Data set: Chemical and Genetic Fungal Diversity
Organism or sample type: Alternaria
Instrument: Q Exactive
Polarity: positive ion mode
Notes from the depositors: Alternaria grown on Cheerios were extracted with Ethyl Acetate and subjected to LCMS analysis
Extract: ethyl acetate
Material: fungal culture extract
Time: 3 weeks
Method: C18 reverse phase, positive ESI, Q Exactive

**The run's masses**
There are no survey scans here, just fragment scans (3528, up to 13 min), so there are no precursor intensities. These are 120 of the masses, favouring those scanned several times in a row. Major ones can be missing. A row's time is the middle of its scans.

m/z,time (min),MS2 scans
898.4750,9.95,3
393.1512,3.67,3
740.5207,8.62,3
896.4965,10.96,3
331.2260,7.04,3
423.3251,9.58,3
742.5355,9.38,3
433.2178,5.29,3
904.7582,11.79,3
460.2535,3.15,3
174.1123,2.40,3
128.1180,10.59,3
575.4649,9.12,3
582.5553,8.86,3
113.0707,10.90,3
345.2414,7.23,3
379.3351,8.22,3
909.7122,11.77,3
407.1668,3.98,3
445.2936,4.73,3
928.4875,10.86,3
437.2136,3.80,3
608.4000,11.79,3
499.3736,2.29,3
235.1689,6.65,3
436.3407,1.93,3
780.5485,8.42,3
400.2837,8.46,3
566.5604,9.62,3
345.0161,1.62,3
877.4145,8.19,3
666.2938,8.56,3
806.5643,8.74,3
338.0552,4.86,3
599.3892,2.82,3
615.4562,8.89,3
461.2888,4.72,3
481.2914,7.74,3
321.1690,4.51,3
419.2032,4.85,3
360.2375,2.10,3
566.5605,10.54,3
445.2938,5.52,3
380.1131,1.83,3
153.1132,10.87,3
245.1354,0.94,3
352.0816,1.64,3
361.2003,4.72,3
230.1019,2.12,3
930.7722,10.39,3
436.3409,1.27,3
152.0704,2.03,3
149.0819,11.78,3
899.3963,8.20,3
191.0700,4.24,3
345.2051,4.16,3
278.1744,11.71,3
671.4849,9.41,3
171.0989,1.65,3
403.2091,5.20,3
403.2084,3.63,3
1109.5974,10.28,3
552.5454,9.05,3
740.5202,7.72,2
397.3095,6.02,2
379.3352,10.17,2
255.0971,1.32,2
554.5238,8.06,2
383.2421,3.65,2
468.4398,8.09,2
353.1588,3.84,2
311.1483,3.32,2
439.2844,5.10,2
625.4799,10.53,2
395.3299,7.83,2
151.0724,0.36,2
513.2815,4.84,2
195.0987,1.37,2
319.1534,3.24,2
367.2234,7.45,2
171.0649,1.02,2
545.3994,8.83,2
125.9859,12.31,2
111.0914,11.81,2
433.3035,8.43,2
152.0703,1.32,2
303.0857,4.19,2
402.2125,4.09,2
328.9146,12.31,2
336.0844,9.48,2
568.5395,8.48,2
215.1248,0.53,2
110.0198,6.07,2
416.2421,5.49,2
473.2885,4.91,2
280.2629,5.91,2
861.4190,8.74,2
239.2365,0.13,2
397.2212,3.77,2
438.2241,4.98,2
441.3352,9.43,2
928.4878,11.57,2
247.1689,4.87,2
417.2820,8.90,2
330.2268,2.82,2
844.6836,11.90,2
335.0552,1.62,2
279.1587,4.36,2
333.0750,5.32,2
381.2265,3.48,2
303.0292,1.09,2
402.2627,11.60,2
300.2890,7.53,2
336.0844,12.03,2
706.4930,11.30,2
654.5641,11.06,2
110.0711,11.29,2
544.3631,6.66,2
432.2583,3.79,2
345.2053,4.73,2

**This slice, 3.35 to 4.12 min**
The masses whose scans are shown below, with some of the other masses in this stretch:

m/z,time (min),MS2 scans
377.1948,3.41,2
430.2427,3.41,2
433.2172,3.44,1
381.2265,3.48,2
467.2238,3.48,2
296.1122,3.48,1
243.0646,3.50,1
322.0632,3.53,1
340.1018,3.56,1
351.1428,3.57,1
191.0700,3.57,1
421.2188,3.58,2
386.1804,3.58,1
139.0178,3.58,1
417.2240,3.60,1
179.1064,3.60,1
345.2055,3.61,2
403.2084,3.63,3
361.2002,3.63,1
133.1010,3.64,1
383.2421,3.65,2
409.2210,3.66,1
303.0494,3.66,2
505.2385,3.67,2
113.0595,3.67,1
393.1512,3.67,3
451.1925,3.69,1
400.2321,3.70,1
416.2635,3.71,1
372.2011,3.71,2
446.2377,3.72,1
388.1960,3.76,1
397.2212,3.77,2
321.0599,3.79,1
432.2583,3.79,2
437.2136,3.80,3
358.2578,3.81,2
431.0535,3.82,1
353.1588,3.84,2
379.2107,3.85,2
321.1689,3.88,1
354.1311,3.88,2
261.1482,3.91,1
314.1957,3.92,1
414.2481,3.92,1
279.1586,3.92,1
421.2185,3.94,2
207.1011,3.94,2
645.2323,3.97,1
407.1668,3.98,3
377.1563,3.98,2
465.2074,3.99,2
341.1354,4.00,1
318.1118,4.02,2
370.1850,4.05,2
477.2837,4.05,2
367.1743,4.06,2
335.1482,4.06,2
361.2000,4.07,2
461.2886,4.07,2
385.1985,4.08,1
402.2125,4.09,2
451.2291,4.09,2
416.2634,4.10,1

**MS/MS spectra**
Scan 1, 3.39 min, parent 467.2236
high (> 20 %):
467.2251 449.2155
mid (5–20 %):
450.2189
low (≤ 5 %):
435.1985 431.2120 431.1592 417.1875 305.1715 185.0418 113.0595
C22H36NaO9+; most likely C22H36O9 as [M+Na]+. No structure assigned.

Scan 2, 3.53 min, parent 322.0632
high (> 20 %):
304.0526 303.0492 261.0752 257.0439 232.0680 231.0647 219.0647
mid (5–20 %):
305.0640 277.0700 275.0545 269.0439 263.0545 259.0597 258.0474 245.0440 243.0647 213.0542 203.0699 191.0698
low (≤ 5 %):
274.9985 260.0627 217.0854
C15H13O8+; most likely C15H12O8 as [M+H]+. No structure assigned. Confidence 0.89. Likely class: Benzene and substituted derivatives. What was isolated is the M+1 isotope of that ion.

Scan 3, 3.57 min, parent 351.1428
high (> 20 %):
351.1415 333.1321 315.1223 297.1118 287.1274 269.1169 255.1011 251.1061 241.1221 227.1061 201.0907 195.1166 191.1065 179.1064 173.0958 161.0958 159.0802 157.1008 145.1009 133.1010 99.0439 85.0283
C18H23O7+; most likely C18H22O7 as [M+H]+. No structure assigned. Confidence 0.95.
Peaks:
- 351.1415 precursor
- 333.1321 C18H21O6+ loss of H2O
- 315.1223 C18H19O5+ loss of 2 H2O
- 297.1118 C18H17O4+ loss of 3 H2O
- 287.1274 C17H19O4+ loss of CH2O2 + H2O
- 269.1169 C17H17O3+
- 255.1011 C16H15O3+
- 251.1061 C17H15O2+
- 241.1221 C16H17O2+
- 227.1061 C15H15O2+
- 201.0907 C13H13O2+
- 195.1166 C15H15+
- 191.1065 C12H15O2+
- 179.1064 C11H15O2+
- 173.0958 C12H13O+
- 161.0958 C11H13O+
- 159.0802 C11H11O+
- 157.1008 C12H13+
- 145.1009 C11H13+
- 133.1010 C10H13+
- 99.0439 C5H7O2+
- 85.0283 C4H5O2+

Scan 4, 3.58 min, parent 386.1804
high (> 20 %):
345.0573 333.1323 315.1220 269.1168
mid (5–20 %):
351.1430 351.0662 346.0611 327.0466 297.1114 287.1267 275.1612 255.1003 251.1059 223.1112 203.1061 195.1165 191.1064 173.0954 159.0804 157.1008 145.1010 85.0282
Tentative composition C18H28NO8+. Confidence 0.84.
Peaks:
- 351.1430 C18H23O7+ loss of H2O + NH3
- 333.1323 C18H21O6+ loss of 2 H2O + NH3
- 315.1220 C18H19O5+
- 297.1114 C18H17O4+
- 287.1267 C17H19O4+
- 269.1168 C17H17O3+
- 255.1003 C16H15O3+
- 251.1059 C17H15O2+
- 223.1112 C16H15O+
- 203.1061 C13H15O2+
- 195.1165 C15H15+
- 191.1064 C12H15O2+
- 173.0954 C12H13O+
- 159.0804 C11H11O+
- 157.1008 C12H13+
- 145.1010 C11H13+
- 85.0282 C4H5O2+

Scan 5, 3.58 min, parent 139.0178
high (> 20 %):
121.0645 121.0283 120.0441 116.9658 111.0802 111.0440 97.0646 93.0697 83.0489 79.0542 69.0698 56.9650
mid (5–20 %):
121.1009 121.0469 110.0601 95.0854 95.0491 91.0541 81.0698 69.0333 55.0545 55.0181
Small ions: 55.0545 C4H7+.

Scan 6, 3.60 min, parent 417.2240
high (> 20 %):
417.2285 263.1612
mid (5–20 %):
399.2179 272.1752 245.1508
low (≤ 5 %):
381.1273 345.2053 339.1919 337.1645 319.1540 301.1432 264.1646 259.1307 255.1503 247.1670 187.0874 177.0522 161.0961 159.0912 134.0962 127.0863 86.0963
Small ions: 159.0912 C10H11N2+, 134.0962 C9H12N+, 127.0863 C6H11N2O+, 86.0963 C5H12N+.

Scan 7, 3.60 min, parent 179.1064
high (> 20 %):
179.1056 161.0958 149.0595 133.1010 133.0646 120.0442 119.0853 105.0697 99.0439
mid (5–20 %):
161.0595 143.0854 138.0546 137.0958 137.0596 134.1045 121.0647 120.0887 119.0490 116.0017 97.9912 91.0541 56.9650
The ion is C11H15O2+. Confidence 1.00.
Peaks:
- 179.1056 precursor
- 161.0958 C11H13O+ loss of H2O
- 149.0595 C9H9O2+ loss of C2H6
- 143.0854 C11H11+ loss of 2 H2O
- 137.0958 C9H13O+ loss of C2H2O
- 137.0596 C8H9O2+ loss of C3H6
- 133.1010 C10H13+ loss of CH2O2
- 133.0646 C9H9O+ loss of C2H6O
- 121.0647 C8H9O+ loss of C3H6O
- 119.0853 C9H11+ loss of C2H4O2
- 119.0490 C8H7O+ loss of C3H8O
- 105.0697 C8H9+ loss of C3H6O2
- 99.0439 C5H7O2+ loss of C6H8
- 91.0541 C7H7+ loss of C4H8O2

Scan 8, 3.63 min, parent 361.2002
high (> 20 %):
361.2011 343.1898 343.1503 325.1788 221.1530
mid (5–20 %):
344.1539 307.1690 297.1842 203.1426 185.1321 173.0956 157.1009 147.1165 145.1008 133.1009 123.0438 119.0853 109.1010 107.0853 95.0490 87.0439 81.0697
C21H29O5+; most likely C21H28O5 as [M+H]+. No structure assigned. Confidence 0.80.
Peaks:
- 361.2011 precursor
- 343.1898 C21H27O4+ loss of H2O
- 325.1788 C21H25O3+ loss of 2 H2O
- 307.1690 C21H23O2+ loss of 3 H2O
- 297.1842 C20H25O2+ loss of CH2O2 + H2O
- 221.1530 C14H21O2+
- 203.1426 C14H19O+
- 185.1321 C14H17+
- 173.0956 C12H13O+
- 157.1009 C12H13+
- 147.1165 C11H15+
- 145.1008 C11H13+
- 133.1009 C10H13+
- 123.0438 C7H7O2+
- 119.0853 C9H11+
- 109.1010 C8H13+
- 107.0853 C8H11+
- 95.0490 C6H7O+
- 87.0439 C4H7O2+
- 81.0697 C6H9+

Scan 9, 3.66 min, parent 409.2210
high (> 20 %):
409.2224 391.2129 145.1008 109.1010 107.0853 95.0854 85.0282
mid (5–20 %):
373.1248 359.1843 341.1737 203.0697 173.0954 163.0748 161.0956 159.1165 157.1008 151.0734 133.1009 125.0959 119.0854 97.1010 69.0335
C22H33O7+; most likely C22H32O7 as [M+H]+. No structure assigned. Confidence 0.89.
Peaks:
- 409.2224 precursor
- 359.1843 C21H27O5+
- 341.1737 C21H25O4+
- 203.0697 C12H11O3+
- 173.0954 C12H13O+
- 163.0748 C10H11O2+
- 161.0956 C11H13O+
- 159.1165 C12H15+
- 157.1008 C12H13+
- 145.1008 C11H13+
- 133.1009 C10H13+
- 125.0959 C8H13O+
- 119.0854 C9H11+
- 109.1010 C8H13+
- 107.0853 C8H11+
- 97.1010 C7H13+
- 95.0854 C7H11+
- 85.0282 C4H5O2+
- 69.0335 C4H5O+

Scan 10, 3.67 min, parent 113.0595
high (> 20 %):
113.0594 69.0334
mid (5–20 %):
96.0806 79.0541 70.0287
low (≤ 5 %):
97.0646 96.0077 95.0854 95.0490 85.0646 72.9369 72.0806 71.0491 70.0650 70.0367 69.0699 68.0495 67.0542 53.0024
Tentatively (Hydroxyethyl)methacrylate, C=C(C)C(=O)OCCO (C6H10O3, [M+H-H2O]+). Confidence 0.67.
Chance of each structure for C6H10O3 [M+H-H2O]+:
- (Hydroxyethyl)methacrylate, C=C(C)C(=O)OCCO 0.67
- none of these 0.33
Peaks:
- 113.0594 precursor
- 95.0490 C6H7O+ loss of H2O
- 69.0699 C5H9+ loss of CO2
- 69.0334 C4H5O+ loss of C2H4O
- 67.0542 C5H7+ loss of CH2O2

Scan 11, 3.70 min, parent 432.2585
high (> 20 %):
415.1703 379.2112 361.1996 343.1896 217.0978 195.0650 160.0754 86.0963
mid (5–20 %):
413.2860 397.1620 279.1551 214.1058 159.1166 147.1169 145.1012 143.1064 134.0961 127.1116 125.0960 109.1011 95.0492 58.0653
Tentative composition C21H38NO8+. This scan alone may not settle the call. Confidence 0.80.
Peaks:
- 379.2112 C21H31O6+ loss of 2 H2O + NH3
- 361.1996 C21H29O5+
- 343.1896 C21H27O4+
- 195.0650 C10H11O4+
- 160.0754 C10H10NO+
- 159.1166 C12H15+
- 147.1169 C11H15+
- 145.1012 C11H13+
- 143.1064 C8H15O2+
- 127.1116 C8H15O+
- 125.0960 C8H13O+
- 109.1011 C8H13+
- 95.0492 C6H7O+

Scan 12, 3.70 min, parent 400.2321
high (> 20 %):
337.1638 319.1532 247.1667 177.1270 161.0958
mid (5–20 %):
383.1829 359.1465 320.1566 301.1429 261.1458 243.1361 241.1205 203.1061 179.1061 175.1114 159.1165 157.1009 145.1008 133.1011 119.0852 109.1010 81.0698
C20H34NO7+; most likely C20H30O7 as [M+NH4]+. No structure assigned. Confidence 0.96.
Peaks:
- 337.1638 C18H25O6+
- 319.1532 C18H23O5+
- 301.1429 C18H21O4+
- 203.1061 C13H15O2+
- 179.1061 C11H15O2+
- 177.1270 C12H17O+
- 175.1114 C12H15O+
- 161.0958 C11H13O+
- 159.1165 C12H15+
- 157.1009 C12H13+
- 145.1008 C11H13+
- 133.1011 C10H13+
- 119.0852 C9H11+
- 109.1010 C8H13+
- 81.0698 C6H9+

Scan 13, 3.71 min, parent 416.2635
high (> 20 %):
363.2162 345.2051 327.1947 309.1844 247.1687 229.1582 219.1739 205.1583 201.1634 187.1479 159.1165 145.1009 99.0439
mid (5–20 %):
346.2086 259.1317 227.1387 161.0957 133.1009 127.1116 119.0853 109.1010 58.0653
C21H38NO7+; most likely C21H34O7 as [M+NH4]+. No structure assigned. Confidence 0.90.
Peaks:
- 363.2162 C21H31O5+ loss of 2 H2O + NH3
- 345.2051 C21H29O4+
- 327.1947 C21H27O3+
- 219.1739 C15H23O+
- 205.1583 C14H21O+
- 201.1634 C15H21+
- 187.1479 C14H19+
- 161.0957 C11H13O+
- 159.1165 C12H15+
- 145.1009 C11H13+
- 133.1009 C10H13+
- 127.1116 C8H15O+
- 119.0853 C9H11+
- 109.1010 C8H13+
- 99.0439 C5H7O2+

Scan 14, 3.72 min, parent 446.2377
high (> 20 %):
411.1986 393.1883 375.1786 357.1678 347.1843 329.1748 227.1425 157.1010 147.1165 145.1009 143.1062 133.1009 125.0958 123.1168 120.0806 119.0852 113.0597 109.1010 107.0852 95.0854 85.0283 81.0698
Tentative composition C21H36NO9+. Confidence 0.82.
Peaks:
- 375.1786 C21H27O6+
- 347.1843 C20H27O5+
- 329.1748 C20H25O4+
- 227.1425 C16H19O+
- 157.1010 C12H13+
- 147.1165 C11H15+
- 145.1009 C11H13+
- 143.1062 C8H15O2+
- 133.1009 C10H13+
- 125.0958 C8H13O+
- 123.1168 C9H15+
- 119.0852 C9H11+
- 113.0597 C6H9O2+
- 109.1010 C8H13+
- 107.0852 C8H11+
- 95.0854 C7H11+
- 85.0283 C4H5O2+
- 81.0698 C6H9+

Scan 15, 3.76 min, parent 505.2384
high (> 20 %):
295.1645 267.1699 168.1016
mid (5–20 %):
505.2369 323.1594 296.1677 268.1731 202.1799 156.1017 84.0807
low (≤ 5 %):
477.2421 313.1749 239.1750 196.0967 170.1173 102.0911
Ranked ion formulas (unconfirmed): C22H37N2O11+, score 0.59; C23H41N2O6S2+, score 0.20. Under C22H37N2O11+: assigned ions: 323.1594 C16H23N2O5+, 295.1645 C15H23N2O4+, 267.1699 C14H23N2O3+, 239.1750 C13H23N2O2+, 202.1799 C11H24NO2+, 168.1016 C9H14NO2+, 156.1017 C8H14NO2+, 84.0807 C5H10N+.

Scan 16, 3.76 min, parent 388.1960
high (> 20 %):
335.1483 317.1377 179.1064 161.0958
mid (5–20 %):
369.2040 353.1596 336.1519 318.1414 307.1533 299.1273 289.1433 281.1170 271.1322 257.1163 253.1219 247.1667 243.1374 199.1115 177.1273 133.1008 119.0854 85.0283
C18H30NO8+; most likely C18H26O8 as [M+NH4]+. No structure assigned. Confidence 0.99.
Peaks:
- 353.1596 C18H25O7+ loss of H2O + NH3
- 335.1483 C18H23O6+ loss of 2 H2O + NH3
- 317.1377 C18H21O5+
- 307.1533 C17H23O5+
- 299.1273 C18H19O4+
- 289.1433 C17H21O4+
- 271.1322 C17H19O3+
- 257.1163 C16H17O3+
- 253.1219 C17H17O2+
- 243.1374 C16H19O2+
- 199.1115 C14H15O+
- 179.1064 C11H15O2+
- 177.1273 C12H17O+
- 161.0958 C11H13O+
- 133.1008 C10H13+
- 119.0854 C9H11+
- 85.0283 C4H5O2+

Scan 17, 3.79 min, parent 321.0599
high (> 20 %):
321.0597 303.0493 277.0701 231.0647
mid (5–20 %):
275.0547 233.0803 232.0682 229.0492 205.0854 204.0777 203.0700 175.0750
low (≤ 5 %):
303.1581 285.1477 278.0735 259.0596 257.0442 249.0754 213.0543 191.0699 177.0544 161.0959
[M+H]+ of C15H12O8; a weak lead is alternarian acid, COc1cc(O)c(C(=O)O)c(-c2c(C)cc(C(=O)O)oc2=O)c1 or something close to it. Confidence 0.55.
Chance of each structure for C15H12O8 [M+H]+:
- alternarian acid, COc1cc(O)c(C(=O)O)c(-c2c(C)cc(C(=O)O)oc2=O)c1 0.10
- Alternatain B, COc1cc(O)c(C(=O)O)c(-c2cc(=O)oc(C(=O)O)c2C)c1 0.05
- none of these 0.85
Peaks:
- 321.0597 precursor
- 303.0493 C15H11O7+ loss of H2O
- 277.0701 C14H13O6+ loss of CO2
- 275.0547 C14H11O6+ loss of CH2O2
- 257.0442 C14H9O5+ loss of CH2O2 + H2O
- 233.0803 C13H13O4+ loss of C2O4
- 231.0647 C13H11O4+ loss of C2H2O4
- 229.0492 C13H9O4+ loss of C2H4O4
- 205.0854 C12H13O3+
- 203.0700 C12H11O3+
- 175.0750 C11H11O2+

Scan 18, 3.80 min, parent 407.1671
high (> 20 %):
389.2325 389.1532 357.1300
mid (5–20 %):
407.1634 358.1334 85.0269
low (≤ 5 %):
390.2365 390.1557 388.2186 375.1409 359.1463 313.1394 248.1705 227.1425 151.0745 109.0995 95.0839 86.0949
C19H28NaO8+; most likely C19H28O8 as [M+Na]+. No structure assigned. This scan alone may not settle the call. Confidence 0.89.
Peaks:
- 407.1634 precursor
- 375.1409 C18H24NaO7+ loss of CH4O

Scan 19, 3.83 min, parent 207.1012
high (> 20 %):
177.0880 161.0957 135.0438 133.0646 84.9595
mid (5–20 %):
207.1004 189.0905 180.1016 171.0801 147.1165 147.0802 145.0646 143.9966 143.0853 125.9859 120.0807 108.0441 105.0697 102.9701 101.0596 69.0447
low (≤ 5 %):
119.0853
Losses from the precursor: H2O to 189.0905, 2 H2O to 171.0801, CH2O2 to 161.0957, C2H4O2 to 147.0802. Small ions: 147.1165 C11H15+, 143.0853 C11H11+, 105.0697 C8H9+, 101.0596 C5H9O2+, 69.0447 C3H5N2+.

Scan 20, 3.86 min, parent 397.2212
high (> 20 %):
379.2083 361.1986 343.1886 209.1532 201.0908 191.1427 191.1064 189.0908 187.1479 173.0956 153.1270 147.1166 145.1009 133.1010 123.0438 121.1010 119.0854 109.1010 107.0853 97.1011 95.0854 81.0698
C21H33O7+; most likely C21H32O7 as [M+H]+. No structure assigned. Confidence 0.74.
Peaks:
- 209.1532 C13H21O2+
- 201.0908 C13H13O2+
- 191.1427 C13H19O+
- 191.1064 C12H15O2+
- 189.0908 C12H13O2+
- 187.1479 C14H19+
- 173.0956 C12H13O+
- 153.1270 C10H17O+
- 147.1166 C11H15+
- 145.1009 C11H13+
- 133.1010 C10H13+
- 123.0438 C7H7O2+
- 119.0854 C9H11+
- 109.1010 C8H13+
- 107.0853 C8H11+
- 97.1011 C7H13+
- 95.0854 C7H11+
- 81.0698 C6H9+

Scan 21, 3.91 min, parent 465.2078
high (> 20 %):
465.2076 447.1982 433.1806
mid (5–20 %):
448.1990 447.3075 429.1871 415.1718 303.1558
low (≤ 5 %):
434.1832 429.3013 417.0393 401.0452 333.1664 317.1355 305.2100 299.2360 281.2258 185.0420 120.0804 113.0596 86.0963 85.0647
Tentative composition C22H34NaO9+. This ion alone may not settle the call. Confidence 0.80.
Peaks:
- 465.2076 precursor
- 447.1982 C22H32NaO8+ loss of H2O
- 333.1664 C17H26NaO5+
- 305.2100 C19H29O3+
- 303.1558 C16H24NaO4+
- 113.0596 C6H9O2+
- 85.0647 C5H9O+

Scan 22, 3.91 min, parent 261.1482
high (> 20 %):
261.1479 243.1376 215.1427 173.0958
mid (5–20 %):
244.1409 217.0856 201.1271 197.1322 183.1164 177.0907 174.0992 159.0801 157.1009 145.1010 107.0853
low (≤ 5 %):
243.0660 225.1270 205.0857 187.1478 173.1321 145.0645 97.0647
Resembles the [M+H]+ spectrum of Terrecyclic Acid (C=C1C(=O)CC2C3CCC(C(=O)O)C12CC3(C)C, m/z 249.1485); the precursor differs by +C. That gives C16H20O3 ([M+H]+). Treat the relationship as a lead only.
Peaks:
- 261.1479 precursor
- 243.1376 C16H19O2+ loss of H2O
- 225.1270 C16H17O+ loss of 2 H2O
- 215.1427 C15H19O+ loss of CH2O2
- 205.0857 C12H13O3+ loss of C4H8
- 201.1271 C14H17O+ loss of C2H4O2
- 197.1322 C15H17+ loss of CH2O2 + H2O
- 187.1478 C14H19+ loss of C2H2O3
- 183.1164 C14H15+ loss of C2H6O3
- 177.0907 C11H13O2+ loss of C5H8O
- 173.1321 C13H17+ loss of C3H4O3
- 173.0958 C12H13O+ loss of C4H8O2
- 159.0801 C11H11O+
- 157.1009 C12H13+
- 145.1010 C11H13+
- 145.0645 C10H9O+
- 107.0853 C8H11+

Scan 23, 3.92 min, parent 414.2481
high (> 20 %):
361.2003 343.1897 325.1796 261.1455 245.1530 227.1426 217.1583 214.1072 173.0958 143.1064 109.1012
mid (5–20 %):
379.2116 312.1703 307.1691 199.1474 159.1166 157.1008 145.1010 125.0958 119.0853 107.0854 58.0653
Tentative composition C21H36NO7+. Confidence 0.58.
Peaks:
- 379.2116 C21H31O6+ loss of H2O + NH3
- 361.2003 C21H29O5+ loss of 2 H2O + NH3
- 343.1897 C21H27O4+
- 325.1796 C21H25O3+
- 227.1426 C16H19O+
- 217.1583 C15H21O+
- 214.1072 C10H16NO4+
- 199.1474 C15H19+
- 173.0958 C12H13O+
- 159.1166 C12H15+
- 157.1008 C12H13+
- 145.1010 C11H13+
- 143.1064 C8H15O2+
- 125.0958 C8H13O+
- 119.0853 C9H11+
- 109.1012 C8H13+
- 107.0854 C8H11+

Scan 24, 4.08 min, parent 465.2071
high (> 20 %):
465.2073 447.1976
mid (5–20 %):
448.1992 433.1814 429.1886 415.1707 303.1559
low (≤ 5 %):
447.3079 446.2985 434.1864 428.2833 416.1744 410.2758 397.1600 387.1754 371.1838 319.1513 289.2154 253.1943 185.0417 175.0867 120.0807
Losses from the precursor: H2O to 447.1976, CH4O to 433.1814.

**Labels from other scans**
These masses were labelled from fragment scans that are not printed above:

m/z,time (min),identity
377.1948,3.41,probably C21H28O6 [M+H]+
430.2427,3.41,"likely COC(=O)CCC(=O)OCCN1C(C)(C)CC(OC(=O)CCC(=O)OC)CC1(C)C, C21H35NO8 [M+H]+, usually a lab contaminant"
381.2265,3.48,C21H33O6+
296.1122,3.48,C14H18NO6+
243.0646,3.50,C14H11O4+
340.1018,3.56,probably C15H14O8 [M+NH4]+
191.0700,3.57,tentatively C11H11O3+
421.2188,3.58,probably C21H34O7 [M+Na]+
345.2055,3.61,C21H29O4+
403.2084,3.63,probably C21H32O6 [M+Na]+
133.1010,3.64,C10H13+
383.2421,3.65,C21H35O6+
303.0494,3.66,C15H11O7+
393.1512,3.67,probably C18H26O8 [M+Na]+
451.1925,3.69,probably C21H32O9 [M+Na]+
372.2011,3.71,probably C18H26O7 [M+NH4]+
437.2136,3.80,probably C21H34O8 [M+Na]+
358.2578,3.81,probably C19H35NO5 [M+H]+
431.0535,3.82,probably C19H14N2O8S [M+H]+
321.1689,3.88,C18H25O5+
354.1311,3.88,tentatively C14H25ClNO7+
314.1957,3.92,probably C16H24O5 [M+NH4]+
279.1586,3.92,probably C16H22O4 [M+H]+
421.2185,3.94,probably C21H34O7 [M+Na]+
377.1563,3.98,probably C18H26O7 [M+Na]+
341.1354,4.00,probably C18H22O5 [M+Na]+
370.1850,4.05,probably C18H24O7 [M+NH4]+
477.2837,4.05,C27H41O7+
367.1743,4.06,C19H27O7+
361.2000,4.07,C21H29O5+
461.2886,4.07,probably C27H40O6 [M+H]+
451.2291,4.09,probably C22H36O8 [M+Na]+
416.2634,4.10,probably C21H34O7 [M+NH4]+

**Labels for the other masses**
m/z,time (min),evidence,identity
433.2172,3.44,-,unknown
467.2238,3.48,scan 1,probably C22H36O9 [M+Na]+
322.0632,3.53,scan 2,perhaps an isotope peak of C15H13O8+
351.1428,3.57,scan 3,probably C18H22O7 [M+H]+
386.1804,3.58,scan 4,tentatively C18H28NO8+
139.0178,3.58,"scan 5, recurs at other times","unknown (perhaps background, or a peak's tail)"
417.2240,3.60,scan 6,unknown
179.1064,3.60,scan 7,C11H15O2+
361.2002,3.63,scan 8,probably C21H28O5 [M+H]+
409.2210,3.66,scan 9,probably C22H32O7 [M+H]+
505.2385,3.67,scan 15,unknown
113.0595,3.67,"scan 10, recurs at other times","tentatively (Hydroxyethyl)methacrylate, C6H10O3 [M+H-H2O]+, usually a lab contaminant (perhaps background, or a peak's tail)"
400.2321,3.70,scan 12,probably C20H30O7 [M+NH4]+
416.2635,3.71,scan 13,probably C21H34O7 [M+NH4]+
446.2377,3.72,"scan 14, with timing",probably [M+NH4]+ of the molecule that gives 451.1925 (C21H32O9)
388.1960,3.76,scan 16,probably C18H26O8 [M+NH4]+
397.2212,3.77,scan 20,probably C21H32O7 [M+H]+
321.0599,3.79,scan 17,"tentatively alternarian acid or an isomer, C15H12O8 [M+H]+"
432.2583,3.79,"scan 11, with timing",probably [M+NH4]+ of the molecule that gives 437.2136 (C21H34O8)
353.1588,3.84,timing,probably [M+H-H2O]+ of the molecule that gives 388.1960 (C18H26O8)
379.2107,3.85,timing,probably [M+H-H2O]+ of the molecule that gives 397.2212 (C21H32O7)
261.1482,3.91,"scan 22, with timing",probably [M+H-H2O]+ of the molecule that gives 279.1586 (C16H22O4)
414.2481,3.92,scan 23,tentatively C21H36NO7+
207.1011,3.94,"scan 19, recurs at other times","unknown (perhaps background, or a peak's tail)"
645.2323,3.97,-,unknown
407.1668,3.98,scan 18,probably C19H28O8 [M+Na]+
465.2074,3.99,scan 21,tentatively C22H34NaO9+
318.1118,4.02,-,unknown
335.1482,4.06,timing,probably [M+H-H2O]+ of the molecule that gives 370.1850 (C18H24O7)
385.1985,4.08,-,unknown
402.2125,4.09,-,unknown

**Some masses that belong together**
- At 3.69 min, 2 masses probably come from one molecule, C21H32O9: 451.1925 [M+Na]+ and 446.2377 [M+NH4]+.
- At 3.76 min, 2 masses probably come from one molecule, C18H26O8: 388.1960 [M+NH4]+ and 353.1588 [M+H-H2O]+.
- At 3.77 min, 2 masses probably come from one molecule, C21H32O7: 397.2212 [M+H]+ and 379.2107 [M+H-H2O]+.
- At 3.80 min, 2 masses probably come from one molecule, C21H34O8: 437.2136 [M+Na]+ and 432.2583 [M+NH4]+.
- At 3.92 min, 2 masses probably come from one molecule, C16H22O4: 279.1586 [M+H]+ and 261.1482 [M+H-H2O]+.
- At 4.05 min, 2 masses probably come from one molecule, C18H24O7: 370.1850 [M+NH4]+ and 335.1482 [M+H-H2O]+.